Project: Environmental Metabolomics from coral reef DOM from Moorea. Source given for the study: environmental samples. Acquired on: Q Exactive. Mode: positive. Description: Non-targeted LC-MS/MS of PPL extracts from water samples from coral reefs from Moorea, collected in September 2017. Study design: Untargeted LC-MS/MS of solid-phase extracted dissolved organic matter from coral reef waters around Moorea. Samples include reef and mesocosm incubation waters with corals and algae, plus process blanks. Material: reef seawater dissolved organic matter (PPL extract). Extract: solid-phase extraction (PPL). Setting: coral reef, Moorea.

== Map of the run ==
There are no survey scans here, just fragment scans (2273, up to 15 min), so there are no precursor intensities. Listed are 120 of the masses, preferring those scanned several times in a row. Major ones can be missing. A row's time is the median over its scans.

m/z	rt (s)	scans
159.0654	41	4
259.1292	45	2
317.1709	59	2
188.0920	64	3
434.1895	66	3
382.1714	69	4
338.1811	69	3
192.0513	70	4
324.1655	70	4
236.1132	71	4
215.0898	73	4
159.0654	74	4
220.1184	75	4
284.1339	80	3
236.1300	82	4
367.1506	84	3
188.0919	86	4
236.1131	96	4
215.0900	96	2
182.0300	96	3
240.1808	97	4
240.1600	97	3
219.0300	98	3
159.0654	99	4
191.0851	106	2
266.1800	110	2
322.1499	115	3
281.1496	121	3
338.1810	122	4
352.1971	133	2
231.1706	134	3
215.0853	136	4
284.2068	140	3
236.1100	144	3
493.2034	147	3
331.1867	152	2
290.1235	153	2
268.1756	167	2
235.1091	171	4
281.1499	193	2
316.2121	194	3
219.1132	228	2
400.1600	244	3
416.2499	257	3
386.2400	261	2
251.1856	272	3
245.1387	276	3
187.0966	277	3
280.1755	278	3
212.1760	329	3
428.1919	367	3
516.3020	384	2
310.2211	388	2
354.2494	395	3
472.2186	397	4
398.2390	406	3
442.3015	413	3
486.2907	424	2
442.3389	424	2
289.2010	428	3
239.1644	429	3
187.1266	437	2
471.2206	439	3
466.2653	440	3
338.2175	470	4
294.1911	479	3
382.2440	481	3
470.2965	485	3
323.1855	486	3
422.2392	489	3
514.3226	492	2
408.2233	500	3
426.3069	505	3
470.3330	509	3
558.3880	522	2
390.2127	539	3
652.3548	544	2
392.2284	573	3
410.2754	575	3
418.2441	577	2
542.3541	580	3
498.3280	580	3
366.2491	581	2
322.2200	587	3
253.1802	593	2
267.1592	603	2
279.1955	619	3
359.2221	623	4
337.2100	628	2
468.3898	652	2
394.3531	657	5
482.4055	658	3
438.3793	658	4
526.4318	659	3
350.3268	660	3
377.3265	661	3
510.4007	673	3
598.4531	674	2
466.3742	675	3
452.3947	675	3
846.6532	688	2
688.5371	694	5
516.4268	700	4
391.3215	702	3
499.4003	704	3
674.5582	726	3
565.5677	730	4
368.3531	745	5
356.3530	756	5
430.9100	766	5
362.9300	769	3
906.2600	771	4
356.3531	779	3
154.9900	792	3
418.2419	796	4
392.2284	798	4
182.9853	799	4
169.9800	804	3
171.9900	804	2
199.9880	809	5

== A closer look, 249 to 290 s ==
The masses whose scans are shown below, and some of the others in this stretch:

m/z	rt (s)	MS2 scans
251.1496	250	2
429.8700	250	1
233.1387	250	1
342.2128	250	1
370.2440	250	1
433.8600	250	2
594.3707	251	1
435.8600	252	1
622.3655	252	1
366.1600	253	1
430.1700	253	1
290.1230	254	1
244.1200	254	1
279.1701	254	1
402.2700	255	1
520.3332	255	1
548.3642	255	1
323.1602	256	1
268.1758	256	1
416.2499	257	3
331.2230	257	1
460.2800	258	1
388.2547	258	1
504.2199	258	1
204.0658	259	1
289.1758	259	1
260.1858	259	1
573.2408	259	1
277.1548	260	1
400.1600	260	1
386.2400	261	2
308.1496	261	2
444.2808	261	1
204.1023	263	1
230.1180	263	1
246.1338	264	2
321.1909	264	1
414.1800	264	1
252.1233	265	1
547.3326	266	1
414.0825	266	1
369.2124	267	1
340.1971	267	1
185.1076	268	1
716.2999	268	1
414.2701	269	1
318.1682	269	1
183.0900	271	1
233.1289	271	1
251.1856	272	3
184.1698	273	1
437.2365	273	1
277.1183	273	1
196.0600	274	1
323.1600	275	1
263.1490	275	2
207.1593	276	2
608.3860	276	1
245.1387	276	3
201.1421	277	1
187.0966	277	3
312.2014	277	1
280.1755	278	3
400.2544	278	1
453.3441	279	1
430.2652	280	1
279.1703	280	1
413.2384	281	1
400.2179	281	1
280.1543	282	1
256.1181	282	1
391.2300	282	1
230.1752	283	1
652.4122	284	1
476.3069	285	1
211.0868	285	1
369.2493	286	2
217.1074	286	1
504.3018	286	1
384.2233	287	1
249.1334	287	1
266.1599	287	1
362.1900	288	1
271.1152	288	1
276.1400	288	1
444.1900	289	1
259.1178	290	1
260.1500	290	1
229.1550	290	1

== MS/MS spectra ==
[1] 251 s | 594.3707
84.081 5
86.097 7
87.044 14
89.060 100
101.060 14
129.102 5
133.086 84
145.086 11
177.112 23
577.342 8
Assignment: Composition C25H56NO14+; not identified further. Likely class: Glycerolipids.
Annotated peaks: 577.342 = C25H53O14+ loss of NH3; 177.112 = C8H17O4+; 145.086 = C7H13O3+; 133.086 = C6H13O3+; 101.060 = C5H9O2+; 89.060 = C4H9O2+; 87.044 = C4H7O2+

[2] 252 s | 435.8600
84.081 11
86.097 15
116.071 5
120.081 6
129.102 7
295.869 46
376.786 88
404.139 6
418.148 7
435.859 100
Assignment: Precursor loses C3H9N to 376.786. Low-mass fragments fit 129.102 C6H13N2O+, 120.081 C8H10N+, 116.071 C5H10NO2+, 86.097 C5H12N+, 84.081 C5H10N+. No formula scored well. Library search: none.

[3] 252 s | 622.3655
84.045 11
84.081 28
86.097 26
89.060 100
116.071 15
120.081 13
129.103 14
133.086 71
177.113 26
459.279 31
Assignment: Best ion formula, uncertain: C26H56NO15+. This scan alone may not settle the call.
Annotated peaks: 177.113 = C8H17O4+; 133.086 = C6H13O3+; 89.060 = C4H9O2+

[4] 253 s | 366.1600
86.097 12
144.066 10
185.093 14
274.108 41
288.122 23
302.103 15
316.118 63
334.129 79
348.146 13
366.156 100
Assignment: Low-mass fragments fit 144.066 C6H10NO3+, 86.097 C5H12N+. No formula scored well. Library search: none.

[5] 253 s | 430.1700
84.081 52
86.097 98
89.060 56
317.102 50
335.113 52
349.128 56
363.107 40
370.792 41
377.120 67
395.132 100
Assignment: Composition C19H28NO10+; not identified further.
Annotated peaks: 363.107 = C18H19O8+; 349.128 = C18H21O7+; 335.113 = C17H19O7+; 317.102 = C17H17O6+; 89.060 = C4H9O2+

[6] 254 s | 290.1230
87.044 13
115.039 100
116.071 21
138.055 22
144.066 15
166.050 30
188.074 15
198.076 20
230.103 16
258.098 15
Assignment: [M+H]+ of C12H19NO7; a weak lead is COC(=O)CCC(=O)NC(CCC(=O)OC)C(=O)OC or something close to it. Likely class: Carboxylic acids and derivatives.
Annotated peaks: 258.098 = C11H16NO6+ loss of CH4O; 230.103 = C10H16NO5+ loss of C2H4O2; 198.076 = C9H12NO4+ loss of C3H8O3; 144.066 = C6H10NO3+; 138.055 = C7H8NO2+; 116.071 = C5H10NO2+; 115.039 = C5H7O3+; 87.044 = C4H7O2+
Possible structures for C12H19NO7 [M+H]+ (probability): 11% COC(=O)CCC(=O)NC(CCC(=O)OC)C(=O)OC; 89% not listed

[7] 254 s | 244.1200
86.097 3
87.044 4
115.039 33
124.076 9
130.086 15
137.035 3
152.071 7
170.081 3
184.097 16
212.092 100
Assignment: Likely formula C11H17NO5 ([M+H]+, ion C11H18NO5+).
Annotated peaks: 212.092 = C10H14NO4+ loss of CH4O; 184.097 = C9H14NO3+ loss of C2H4O2; 152.071 = C8H10NO2+ loss of C3H8O3; 130.086 = C6H12NO2+; 124.076 = C7H10NO+; 115.039 = C5H7O3+; 87.044 = C4H7O2+

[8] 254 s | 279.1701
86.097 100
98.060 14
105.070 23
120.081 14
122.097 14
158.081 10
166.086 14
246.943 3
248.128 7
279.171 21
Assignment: Likely formula C15H22N2O3 ([M+H]+, ion C15H23N2O3+). Likely class: Carboxylic acids and derivatives.
Annotated peaks: 279.171 = C15H23N2O3+ (precursor); 248.128 = C14H18NO3+ loss of CH5N; 166.086 = C9H12NO2+; 158.081 = C7H12NO3+; 122.097 = C8H12N+; 120.081 = C8H10N+; 105.070 = C8H9+; 98.060 = C5H8NO+; 86.097 = C5H12N+

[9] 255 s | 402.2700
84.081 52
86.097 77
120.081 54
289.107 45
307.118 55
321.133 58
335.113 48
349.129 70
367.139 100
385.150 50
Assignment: Composition C17H40NO9+; not identified further. Some main peaks are unassigned, so the spectrum may be mixed.

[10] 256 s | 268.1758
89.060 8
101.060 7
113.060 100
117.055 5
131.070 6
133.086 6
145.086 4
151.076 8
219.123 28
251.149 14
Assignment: Likely formula C11H22O6 ([M+NH4]+, ion C11H26NO6+).
Annotated peaks: 251.149 = C11H23O6+ loss of NH3; 219.123 = C10H19O5+; 151.076 = C9H11O2+; 133.086 = C6H13O3+; 131.070 = C6H11O3+; 117.055 = C5H9O3+; 113.060 = C6H9O2+; 101.060 = C5H9O2+; 89.060 = C4H9O2+

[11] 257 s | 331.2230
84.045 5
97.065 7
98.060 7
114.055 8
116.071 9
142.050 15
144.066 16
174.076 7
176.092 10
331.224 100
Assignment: Low-mass fragments fit 174.076 C7H12NO4+, 144.066 C6H10NO3+, 142.050 C6H8NO3+, 116.071 C5H10NO2+, 114.055 C5H8NO2+, 98.060 C5H8NO+, 97.065 C6H9O+, 84.045 C4H6NO+. No formula scored well. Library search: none.

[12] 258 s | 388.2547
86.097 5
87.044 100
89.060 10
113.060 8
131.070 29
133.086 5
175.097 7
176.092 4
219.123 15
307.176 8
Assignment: [M+NH4]+ of C16H34O9; best candidate, uncertain: Octaethylene glycol, OCCOCCOCCOCCOCCOCCOCCOCCO. Likely class: Organooxygen compounds.
Annotated peaks: 307.176 = C14H27O7+; 175.097 = C8H15O4+; 133.086 = C6H13O3+; 131.070 = C6H11O3+; 113.060 = C6H9O2+; 89.060 = C4H9O2+; 87.044 = C4H7O2+
Possible structures for C16H34O9 [M+NH4]+ (probability): 59% Octaethylene glycol, OCCOCCOCCOCCOCCOCCOCCOCCO; 41% not listed

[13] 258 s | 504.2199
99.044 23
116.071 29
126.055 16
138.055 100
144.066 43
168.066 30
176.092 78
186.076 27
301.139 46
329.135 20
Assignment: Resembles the [M+H]+ spectrum of (anNAM)-Ae (CC(=O)NC1C2OCC(O2)C(O)C1OC(C)C(=O)NC(C)C(=O)NC(CCC(=O)O)C(=O)O, m/z 476.1875); the precursor differs by +C2H4. 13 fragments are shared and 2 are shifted. So [M+H]+ of C21H33N3O11. Treat the relationship as a lead only.
Annotated peaks: 329.135 = C14H21N2O7+; 301.139 = C13H21N2O6+; 186.076 = C8H12NO4+; 176.092 = C7H14NO4+; 168.066 = C8H10NO3+; 144.066 = C6H10NO3+; 138.055 = C7H8NO2+; 126.055 = C6H8NO2+; 116.071 = C5H10NO2+

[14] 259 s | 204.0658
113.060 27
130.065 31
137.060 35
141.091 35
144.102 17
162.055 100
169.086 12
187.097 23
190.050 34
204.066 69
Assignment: Likely formula C11H9NO3 ([M+H]+, ion C11H10NO3+).
Annotated peaks: 204.066 = C11H10NO3+ (precursor); 190.050 = C10H8NO3+ loss of CH2; 162.055 = C9H8NO2+ loss of C2H2O; 137.060 = C8H9O2+ loss of C3HNO; 130.065 = C9H8N+ loss of C2H2O3
Possible structures for C11H9NO3 [M+H]+ (probability): 7% Indole-3-pyrubate, O=C(O)C(=O)Cc1c[nH]c2ccccc12; 4% methyl 4-oxo-1H-quinoline-2-carboxylate, COC(=O)c1cc(=O)c2ccccc2[nH]1; 89% not listed

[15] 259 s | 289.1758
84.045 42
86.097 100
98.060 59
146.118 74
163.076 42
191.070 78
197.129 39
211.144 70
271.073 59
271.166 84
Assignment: Likely formula C13H24N2O5 ([M+H]+, ion C13H25N2O5+). This scan alone may not settle the call.
Annotated peaks: 271.166 = C13H23N2O4+ loss of H2O; 211.144 = C11H19N2O2+ loss of C2H6O3; 197.129 = C10H17N2O2+ loss of C3H8O3; 163.076 = C10H11O2+; 146.118 = C7H16NO2+; 98.060 = C5H8NO+; 86.097 = C5H12N+; 84.045 = C4H6NO+

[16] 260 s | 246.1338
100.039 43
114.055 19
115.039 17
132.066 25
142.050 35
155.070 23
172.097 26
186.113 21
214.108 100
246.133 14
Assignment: Likely formula C11H19NO5 ([M+H]+, ion C11H20NO5+).
Annotated peaks: 246.133 = C11H20NO5+ (precursor); 214.108 = C10H16NO4+ loss of CH4O; 186.113 = C9H16NO3+ loss of C2H4O2; 172.097 = C8H14NO3+ loss of C3H6O2; 155.070 = C8H11O3+ loss of C3H9NO2; 142.050 = C6H8NO3+; 132.066 = C5H10NO3+; 115.039 = C5H7O3+; 114.055 = C5H8NO2+; 100.039 = C4H6NO2+

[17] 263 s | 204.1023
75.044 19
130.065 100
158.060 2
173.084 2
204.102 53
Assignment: Composition C12H14NO2+; not identified further.
Annotated peaks: 204.102 = C12H14NO2+ (precursor); 130.065 = C9H8N+ loss of C3H6O2; 75.044 = C3H7O2+

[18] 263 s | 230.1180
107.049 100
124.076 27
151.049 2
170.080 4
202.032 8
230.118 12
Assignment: Composition C14H16NO2+; not identified further.
Annotated peaks: 230.118 = C14H16NO2+ (precursor); 124.076 = C7H10NO+; 107.049 = C7H7O+

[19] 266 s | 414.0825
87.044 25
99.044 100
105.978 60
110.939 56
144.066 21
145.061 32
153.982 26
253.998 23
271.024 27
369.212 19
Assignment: Likely formula C13H23N3O6S3 ([M+H]+, ion C13H24N3O6S3+). This scan alone may not settle the call.
Annotated peaks: 271.024 = C7H15N2O3S3+; 253.998 = C7H12NO3S3+; 153.982 = C2H4NO5S+; 145.061 = C5H9N2O3+; 144.066 = C6H10NO3+; 99.044 = C5H7O2+; 87.044 = C4H7O2+
Possible structures for C13H23N3O6S3 [M+H]+ (probability): 10% COC(=O)CNC(=O)C(CSSSC)NC(=O)CCC(N)C(=O)OC (in silico); 90% not listed

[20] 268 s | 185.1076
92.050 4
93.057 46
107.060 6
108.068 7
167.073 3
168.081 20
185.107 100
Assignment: Composition C12H13N2+; not identified further.
Annotated peaks: 185.107 = C12H13N2+ (precursor); 168.081 = C12H10N+ loss of NH3; 108.068 = C6H8N2+•; 107.060 = C6H7N2+ loss of C6H6; 93.057 = C6H7N+•; 92.050 = C6H6N+ loss of C6H7N

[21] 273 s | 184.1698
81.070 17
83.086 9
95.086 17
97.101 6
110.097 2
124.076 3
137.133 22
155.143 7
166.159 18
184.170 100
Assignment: Composition C11H22NO+; not identified further.
Annotated peaks: 184.170 = C11H22NO+ (precursor); 166.159 = C11H20N+ loss of H2O; 155.143 = C10H19O+ loss of CH3N; 137.133 = C10H17+ loss of CH5NO; 110.097 = C7H12N+ loss of C4H10O; 97.101 = C7H13+ loss of C4H9NO; 95.086 = C7H11+ loss of C4H11NO; 83.086 = C6H11+; 81.070 = C6H9+

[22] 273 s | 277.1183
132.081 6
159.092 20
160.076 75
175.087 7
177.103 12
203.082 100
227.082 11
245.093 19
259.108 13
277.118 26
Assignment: Likely formula C14H16N2O4 ([M+H]+, ion C14H17N2O4+).
Annotated peaks: 277.118 = C14H17N2O4+ (precursor); 259.108 = C14H15N2O3+ loss of H2O; 245.093 = C13H13N2O3+ loss of CH4O; 227.082 = C13H11N2O2+; 203.082 = C11H11N2O2+ loss of C3H6O2; 177.103 = C10H13N2O+; 175.087 = C10H11N2O+; 160.076 = C10H10NO+; 159.092 = C10H11N2+; 132.081 = C9H10N+
Possible structures for C14H16N2O4 [M+H]+ (probability): 15% COC(=O)CC(=O)NCCc1c[nH]c2ccc(O)cc12 (in silico); 4% Bufobutanoic Acid, O=C(O)CCC(=O)NCCc1c[nH]c2ccc(O)cc12; 81% not listed

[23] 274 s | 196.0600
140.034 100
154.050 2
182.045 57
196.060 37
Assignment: Likely formula C9H9NO4 ([M+H]+, ion C9H10NO4+). Likely class: Pyridines and derivatives.
Annotated peaks: 196.060 = C9H10NO4+ (precursor); 182.045 = C8H8NO4+ loss of CH2; 140.034 = C6H6NO3+ loss of C3H4O
Possible structures for C9H9NO4 [M+H]+ (probability): 37% COC(=O)c1cccc(C(=O)OC)n1; 63% not listed

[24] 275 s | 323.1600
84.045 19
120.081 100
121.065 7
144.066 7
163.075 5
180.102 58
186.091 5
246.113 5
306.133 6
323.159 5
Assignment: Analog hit: 3-amino-4-((1-methoxy-1-oxo-3-phenylpropan-2-yl)amino)-2-oxobutanoic acid pentanoyl chloride | CCCCC(=O)NC(CNC(Cc1ccccc1)C(=O)OC)C(=O)C(=O)O | [M+H]+ | delta -56.0262 | -C3H4O. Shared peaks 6, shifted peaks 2. Likely C16H22N2O5, observed as [M+H]+. The link is tentative.
Annotated peaks: 323.159 = C16H23N2O5+ (precursor); 180.102 = C10H14NO2+; 163.075 = C10H11O2+; 144.066 = C6H10NO3+; 121.065 = C8H9O+; 120.081 = C8H10N+

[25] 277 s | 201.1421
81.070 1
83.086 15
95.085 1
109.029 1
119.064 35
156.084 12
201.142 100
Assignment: Likely formula C10H20N2S ([M+H]+, ion C10H21N2S+).
Annotated peaks: 201.142 = C10H21N2S+ (precursor); 156.084 = C8H14NS+ loss of C2H7N; 119.064 = C4H11N2S+ loss of C6H10; 83.086 = C6H11+
Possible structures for C10H20N2S [M+H]+ (probability): 39% 1-cyclohexyl-1,3,3-trimethylthiourea, CN(C)C(=S)N(C)C1CCCCC1; 61% not listed

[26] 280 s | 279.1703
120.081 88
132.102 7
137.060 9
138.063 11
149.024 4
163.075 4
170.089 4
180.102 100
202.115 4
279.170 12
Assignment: Likely formula C15H22N2O3 ([M+H]+, ion C15H23N2O3+). Likely class: Carboxylic acids and derivatives.
Annotated peaks: 279.170 = C15H23N2O3+ (precursor); 180.102 = C10H14NO2+ loss of C5H9NO; 163.075 = C10H11O2+; 149.024 = C8H5O3+; 137.060 = C8H9O2+; 132.102 = C6H14NO2+; 120.081 = C8H10N+

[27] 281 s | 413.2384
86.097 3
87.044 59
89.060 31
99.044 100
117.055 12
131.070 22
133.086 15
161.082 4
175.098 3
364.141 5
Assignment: [M+H]+ of C18H36O10; a weak lead is COC(=O)CCOCCOCCOCCOCCOCCOCCOCCO or something close to it.
Annotated peaks: 161.082 = C7H13O4+; 133.086 = C6H13O3+; 131.070 = C6H11O3+; 117.055 = C5H9O3+; 99.044 = C5H7O2+; 89.060 = C4H9O2+; 87.044 = C4H7O2+
Possible structures for C18H36O10 [M+H]+ (probability): 40% COC(=O)CCOCCOCCOCCOCCOCCOCCOCCO; 60% not listed

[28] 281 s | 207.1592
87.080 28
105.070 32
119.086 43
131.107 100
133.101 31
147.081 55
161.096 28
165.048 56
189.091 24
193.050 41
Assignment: Composition C10H23O4+; not identified further. This scan alone may not settle the call.

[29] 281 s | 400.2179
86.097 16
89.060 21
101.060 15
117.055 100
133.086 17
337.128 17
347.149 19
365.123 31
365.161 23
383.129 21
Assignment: [M+NH4]+ of C16H30O10; a weak lead is COC(=O)COCCOCCOCCOCCOCCOCC(=O)OC or something close to it. Some main peaks are unassigned, so the spectrum may be mixed.

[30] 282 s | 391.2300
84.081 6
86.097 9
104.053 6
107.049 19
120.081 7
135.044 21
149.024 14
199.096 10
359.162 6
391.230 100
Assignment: Low-mass fragments fit 120.081 C8H10N+, 107.049 C7H7O+, 86.097 C5H12N+, 84.081 C5H10N+. No formula scored well. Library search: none.

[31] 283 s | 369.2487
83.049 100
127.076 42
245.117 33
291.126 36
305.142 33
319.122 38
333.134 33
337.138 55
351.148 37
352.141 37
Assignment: Low-mass fragments fit 127.076 C7H11O2+, 83.049 C5H7O+. No formula scored well. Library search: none.

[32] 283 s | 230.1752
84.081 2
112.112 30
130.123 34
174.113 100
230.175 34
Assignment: [M+H]+ of C12H23NO3, probably Icaridin, CCC(C)OC(=O)N1CCCCC1CCO. Likely class: Piperidines.
Annotated peaks: 230.175 = C12H24NO3+ (precursor); 174.113 = C8H16NO3+ from *OC(=O)N1CCCCC1CCO; 130.123 = C7H16NO+ from *N1CCCCC1CCO; 112.112 = C7H14N+
Possible structures for C12H23NO3 [M+H]+ (probability): 81% Icaridin, CCC(C)OC(=O)N1CCCCC1CCO; 19% not listed

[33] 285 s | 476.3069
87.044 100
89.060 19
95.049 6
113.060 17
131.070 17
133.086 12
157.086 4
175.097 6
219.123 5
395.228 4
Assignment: [M+NH4]+ of C20H42O11, probably decaethylene glycol, OCCOCCOCCOCCOCCOCCOCCOCCOCCOCCO. Likely class: Organooxygen compounds.
Annotated peaks: 395.228 = C18H35O9+; 219.123 = C10H19O5+; 175.097 = C8H15O4+; 157.086 = C8H13O3+; 133.086 = C6H13O3+ from *CCOCCOCCO; 131.070 = C6H11O3+; 113.060 = C6H9O2+; 95.049 = C6H7O+; 89.060 = C4H9O2+ from *CCOCCO; 87.044 = C4H7O2+
Possible structures for C20H42O11 [M+NH4]+ (probability): 73% decaethylene glycol, OCCOCCOCCOCCOCCOCCOCCOCCOCCOCCO; 3% COC(COCCOCCOCCOCCOCCOCCOCCOCCO)OC; 24% not listed

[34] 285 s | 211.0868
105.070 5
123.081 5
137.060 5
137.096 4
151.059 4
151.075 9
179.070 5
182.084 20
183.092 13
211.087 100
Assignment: Likely formula C13H10N2O ([M+H]+, ion C13H11N2O+).

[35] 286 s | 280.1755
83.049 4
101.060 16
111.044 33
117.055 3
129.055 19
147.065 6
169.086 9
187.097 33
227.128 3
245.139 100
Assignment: [M+NH4]+ of C12H22O6; a weak lead is bis(2-hydroxypropyl) hexanedioate, CC(O)COC(=O)CCCCC(=O)OCC(C)O or something close to it. Likely class: Fatty Acyls.
Annotated peaks: 245.139 = C12H21O5+ loss of H2O + NH3; 187.097 = C9H15O4+; 169.086 = C9H13O3+; 147.065 = C6H11O4+; 129.055 = C6H9O3+; 111.044 = C6H7O2+; 101.060 = C5H9O2+; 83.049 = C5H7O+
Possible structures for C12H22O6 [M+NH4]+ (probability): 39% bis(2-hydroxypropyl) hexanedioate, CC(O)COC(=O)CCCCC(=O)OCC(C)O; 7% bis(1-hydroxypropan-2-yl) hexanedioate, CC(CO)OC(=O)CCCCC(=O)OC(C)CO; 4% bis(3-hydroxypropyl) hexanedioate, O=C(CCCCC(=O)OCCCO)OCCCO; 50% not listed

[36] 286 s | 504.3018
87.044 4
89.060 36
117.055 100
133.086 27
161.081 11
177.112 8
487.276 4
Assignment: [M+NH4]+ of C21H42O12, probably COC(=O)COCCOCCOCCOCCOCCOCCOCCOCCOCCO. Likely class: Carboxylic acids and derivatives.
Annotated peaks: 487.276 = C21H43O12+ loss of NH3; 177.112 = C8H17O4+ from *CCOCCOCCOCCO; 161.081 = C7H13O4+; 133.086 = C6H13O3+ from *CCOCCOCCO; 117.055 = C5H9O3+; 89.060 = C4H9O2+ from *CCOCCO
Possible structures for C21H42O12 [M+NH4]+ (probability): 78% COC(=O)COCCOCCOCCOCCOCCOCCOCCOCCOCCO; 22% not listed

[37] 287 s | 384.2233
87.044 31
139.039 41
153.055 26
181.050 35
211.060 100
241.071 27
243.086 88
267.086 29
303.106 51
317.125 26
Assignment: Likely formula C16H30O9 ([M+NH4]+, ion C16H34NO9+). This scan alone may not settle the call.
Annotated peaks: 211.060 = C10H11O5+; 181.050 = C9H9O4+; 153.055 = C8H9O3+; 139.039 = C7H7O3+; 87.044 = C4H7O2+

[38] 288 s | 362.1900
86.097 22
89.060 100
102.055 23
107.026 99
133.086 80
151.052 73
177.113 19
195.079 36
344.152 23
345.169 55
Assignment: Low-mass fragments fit 133.086 C6H13O3+, 102.055 C4H8NO2+, 89.060 C4H9O2+, 86.097 C5H12N+. No formula scored well. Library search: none.

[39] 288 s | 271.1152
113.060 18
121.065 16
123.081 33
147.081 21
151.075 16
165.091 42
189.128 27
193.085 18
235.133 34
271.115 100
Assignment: Likely formula C11H20O6 ([M+Na]+, ion C11H20NaO6+). Another ion of the same compound would help confirm this.
Annotated peaks: 271.115 = C11H20NaO6+ (precursor); 165.091 = C10H13O2+; 151.075 = C9H11O2+; 147.081 = C10H11O+; 123.081 = C8H11O+; 121.065 = C8H9O+; 113.060 = C6H9O2+

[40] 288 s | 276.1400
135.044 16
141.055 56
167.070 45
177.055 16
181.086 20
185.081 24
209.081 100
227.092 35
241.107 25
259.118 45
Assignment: No formula scored well. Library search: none.

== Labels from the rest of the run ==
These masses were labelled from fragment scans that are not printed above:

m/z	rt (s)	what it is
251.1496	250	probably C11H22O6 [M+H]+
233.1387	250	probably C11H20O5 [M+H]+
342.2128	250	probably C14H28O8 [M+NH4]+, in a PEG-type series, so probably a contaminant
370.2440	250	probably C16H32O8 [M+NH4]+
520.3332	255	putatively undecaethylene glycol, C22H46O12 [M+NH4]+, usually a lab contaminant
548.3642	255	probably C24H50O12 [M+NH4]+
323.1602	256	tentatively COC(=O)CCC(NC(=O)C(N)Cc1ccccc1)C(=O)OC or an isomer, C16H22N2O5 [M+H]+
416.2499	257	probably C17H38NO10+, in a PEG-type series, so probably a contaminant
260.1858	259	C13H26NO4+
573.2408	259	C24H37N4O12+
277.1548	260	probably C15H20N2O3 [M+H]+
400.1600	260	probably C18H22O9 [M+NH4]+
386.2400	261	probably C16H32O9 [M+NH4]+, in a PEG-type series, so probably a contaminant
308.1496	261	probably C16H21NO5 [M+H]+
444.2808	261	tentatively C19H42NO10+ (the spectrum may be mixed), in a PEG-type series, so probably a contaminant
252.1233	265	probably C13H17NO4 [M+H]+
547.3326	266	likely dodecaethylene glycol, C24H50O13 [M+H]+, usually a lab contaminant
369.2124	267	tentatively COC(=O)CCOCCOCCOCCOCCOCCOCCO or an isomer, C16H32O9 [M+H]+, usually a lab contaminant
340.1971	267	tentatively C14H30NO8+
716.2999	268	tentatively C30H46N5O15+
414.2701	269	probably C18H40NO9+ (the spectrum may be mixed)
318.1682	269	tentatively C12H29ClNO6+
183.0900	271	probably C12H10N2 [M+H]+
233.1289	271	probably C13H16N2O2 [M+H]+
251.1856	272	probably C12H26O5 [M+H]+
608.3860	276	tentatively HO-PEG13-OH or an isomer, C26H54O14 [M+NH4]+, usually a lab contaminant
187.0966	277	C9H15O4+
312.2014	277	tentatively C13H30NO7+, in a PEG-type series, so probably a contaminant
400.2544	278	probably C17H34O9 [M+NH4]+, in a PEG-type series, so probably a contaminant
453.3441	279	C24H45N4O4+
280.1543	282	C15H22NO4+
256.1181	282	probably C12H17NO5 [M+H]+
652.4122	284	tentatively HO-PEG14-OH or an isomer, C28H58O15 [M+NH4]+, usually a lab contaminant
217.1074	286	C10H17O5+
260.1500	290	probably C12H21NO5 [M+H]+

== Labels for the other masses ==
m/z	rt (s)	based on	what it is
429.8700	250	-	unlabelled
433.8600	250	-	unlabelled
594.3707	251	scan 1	C25H56NO14+
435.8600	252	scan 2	unlabelled
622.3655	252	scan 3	tentatively C26H56NO15+
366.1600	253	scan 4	unlabelled
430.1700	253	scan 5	C19H28NO10+
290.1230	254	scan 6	tentatively COC(=O)CCC(=O)NC(CCC(=O)OC)C(=O)OC or an isomer, C12H19NO7 [M+H]+
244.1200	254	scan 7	probably C11H17NO5 [M+H]+
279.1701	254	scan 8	probably C15H22N2O3 [M+H]+
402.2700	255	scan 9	probably C17H40NO9+ (the spectrum may be mixed)
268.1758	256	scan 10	probably C11H22O6 [M+NH4]+, in a PEG-type series, so probably a contaminant
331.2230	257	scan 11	unlabelled
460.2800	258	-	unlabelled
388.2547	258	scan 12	tentatively Octaethylene glycol, C16H34O9 [M+NH4]+, usually a lab contaminant
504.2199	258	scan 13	probably C21H33N3O11 [M+H]+
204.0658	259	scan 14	probably C11H9NO3 [M+H]+
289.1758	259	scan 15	probably C13H24N2O5 [M+H]+
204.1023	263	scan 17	C12H14NO2+
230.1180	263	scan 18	C14H16NO2+
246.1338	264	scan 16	probably C11H19NO5 [M+H]+
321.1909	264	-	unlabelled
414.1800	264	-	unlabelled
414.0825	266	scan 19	probably C13H23N3O6S3 [M+H]+
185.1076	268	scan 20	C12H13N2+
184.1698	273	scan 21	C11H22NO+
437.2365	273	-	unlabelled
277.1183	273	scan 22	probably C14H16N2O4 [M+H]+
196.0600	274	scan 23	probably C9H9NO4 [M+H]+
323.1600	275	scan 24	probably C16H22N2O5 [M+H]+
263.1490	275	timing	probably [M+H]+ of the molecule that gives 280.1755 (tentatively bis(2-hydroxypropyl) hexanedioate or an isomer), usually a lab contaminant
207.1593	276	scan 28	probably C10H23O4+
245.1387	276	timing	probably [M+H-H2O]+ of the molecule that gives 280.1755 (tentatively bis(2-hydroxypropyl) hexanedioate or an isomer), usually a lab contaminant
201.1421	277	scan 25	probably C10H20N2S [M+H]+
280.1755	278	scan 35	tentatively bis(2-hydroxypropyl) hexanedioate or an isomer, C12H22O6 [M+NH4]+, usually a lab contaminant
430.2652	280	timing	probably [M+NH4]+ of the molecule that gives 413.2384 (tentatively COC(=O)CCOCCOCCOCCOCCOCCOCCOCCO or an isomer), usually a lab contaminant
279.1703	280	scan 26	probably C15H22N2O3 [M+H]+
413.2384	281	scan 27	tentatively COC(=O)CCOCCOCCOCCOCCOCCOCCOCCO or an isomer, C18H36O10 [M+H]+, usually a lab contaminant
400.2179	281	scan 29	tentatively COC(=O)COCCOCCOCCOCCOCCOCC(=O)OC or an isomer, C16H30O10 [M+NH4]+ (the spectrum may be mixed), usually a lab contaminant
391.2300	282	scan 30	unlabelled
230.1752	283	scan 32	likely Icaridin, C12H23NO3 [M+H]+
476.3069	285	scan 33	likely decaethylene glycol, C20H42O11 [M+NH4]+, usually a lab contaminant
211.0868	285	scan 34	probably C13H10N2O [M+H]+
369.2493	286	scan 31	unlabelled
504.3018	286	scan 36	likely COC(=O)COCCOCCOCCOCCOCCOCCOCCOCCOCCO, C21H42O12 [M+NH4]+, usually a lab contaminant
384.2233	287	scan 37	probably C16H30O9 [M+NH4]+
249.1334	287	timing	probably [M+H]+ of the molecule that gives 271.1152 (C11H20O6)
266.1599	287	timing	probably [M+NH4]+ of the molecule that gives 271.1152 (C11H20O6)
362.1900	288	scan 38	unlabelled
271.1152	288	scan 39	probably C11H20O6 [M+Na]+
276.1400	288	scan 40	unlabelled
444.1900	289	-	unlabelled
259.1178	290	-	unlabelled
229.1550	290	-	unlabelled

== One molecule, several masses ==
- At 278 s, 3 masses probably come from one molecule, tentatively bis(2-hydroxypropyl) hexanedioate or an isomer (C12H22O6), usually a lab contaminant: 280.1755 [M+NH4]+, 263.1490 [M+H]+ and 245.1387 [M+H-H2O]+.
- At 281 s, 2 masses probably come from one molecule, tentatively COC(=O)CCOCCOCCOCCOCCOCCOCCOCCO or an isomer (C18H36O10), usually a lab contaminant: 413.2384 [M+H]+ and 430.2652 [M+NH4]+.
- At 288 s, 3 masses probably come from one molecule, C11H20O6: 271.1152 [M+Na]+, 249.1334 [M+H]+ and 266.1599 [M+NH4]+.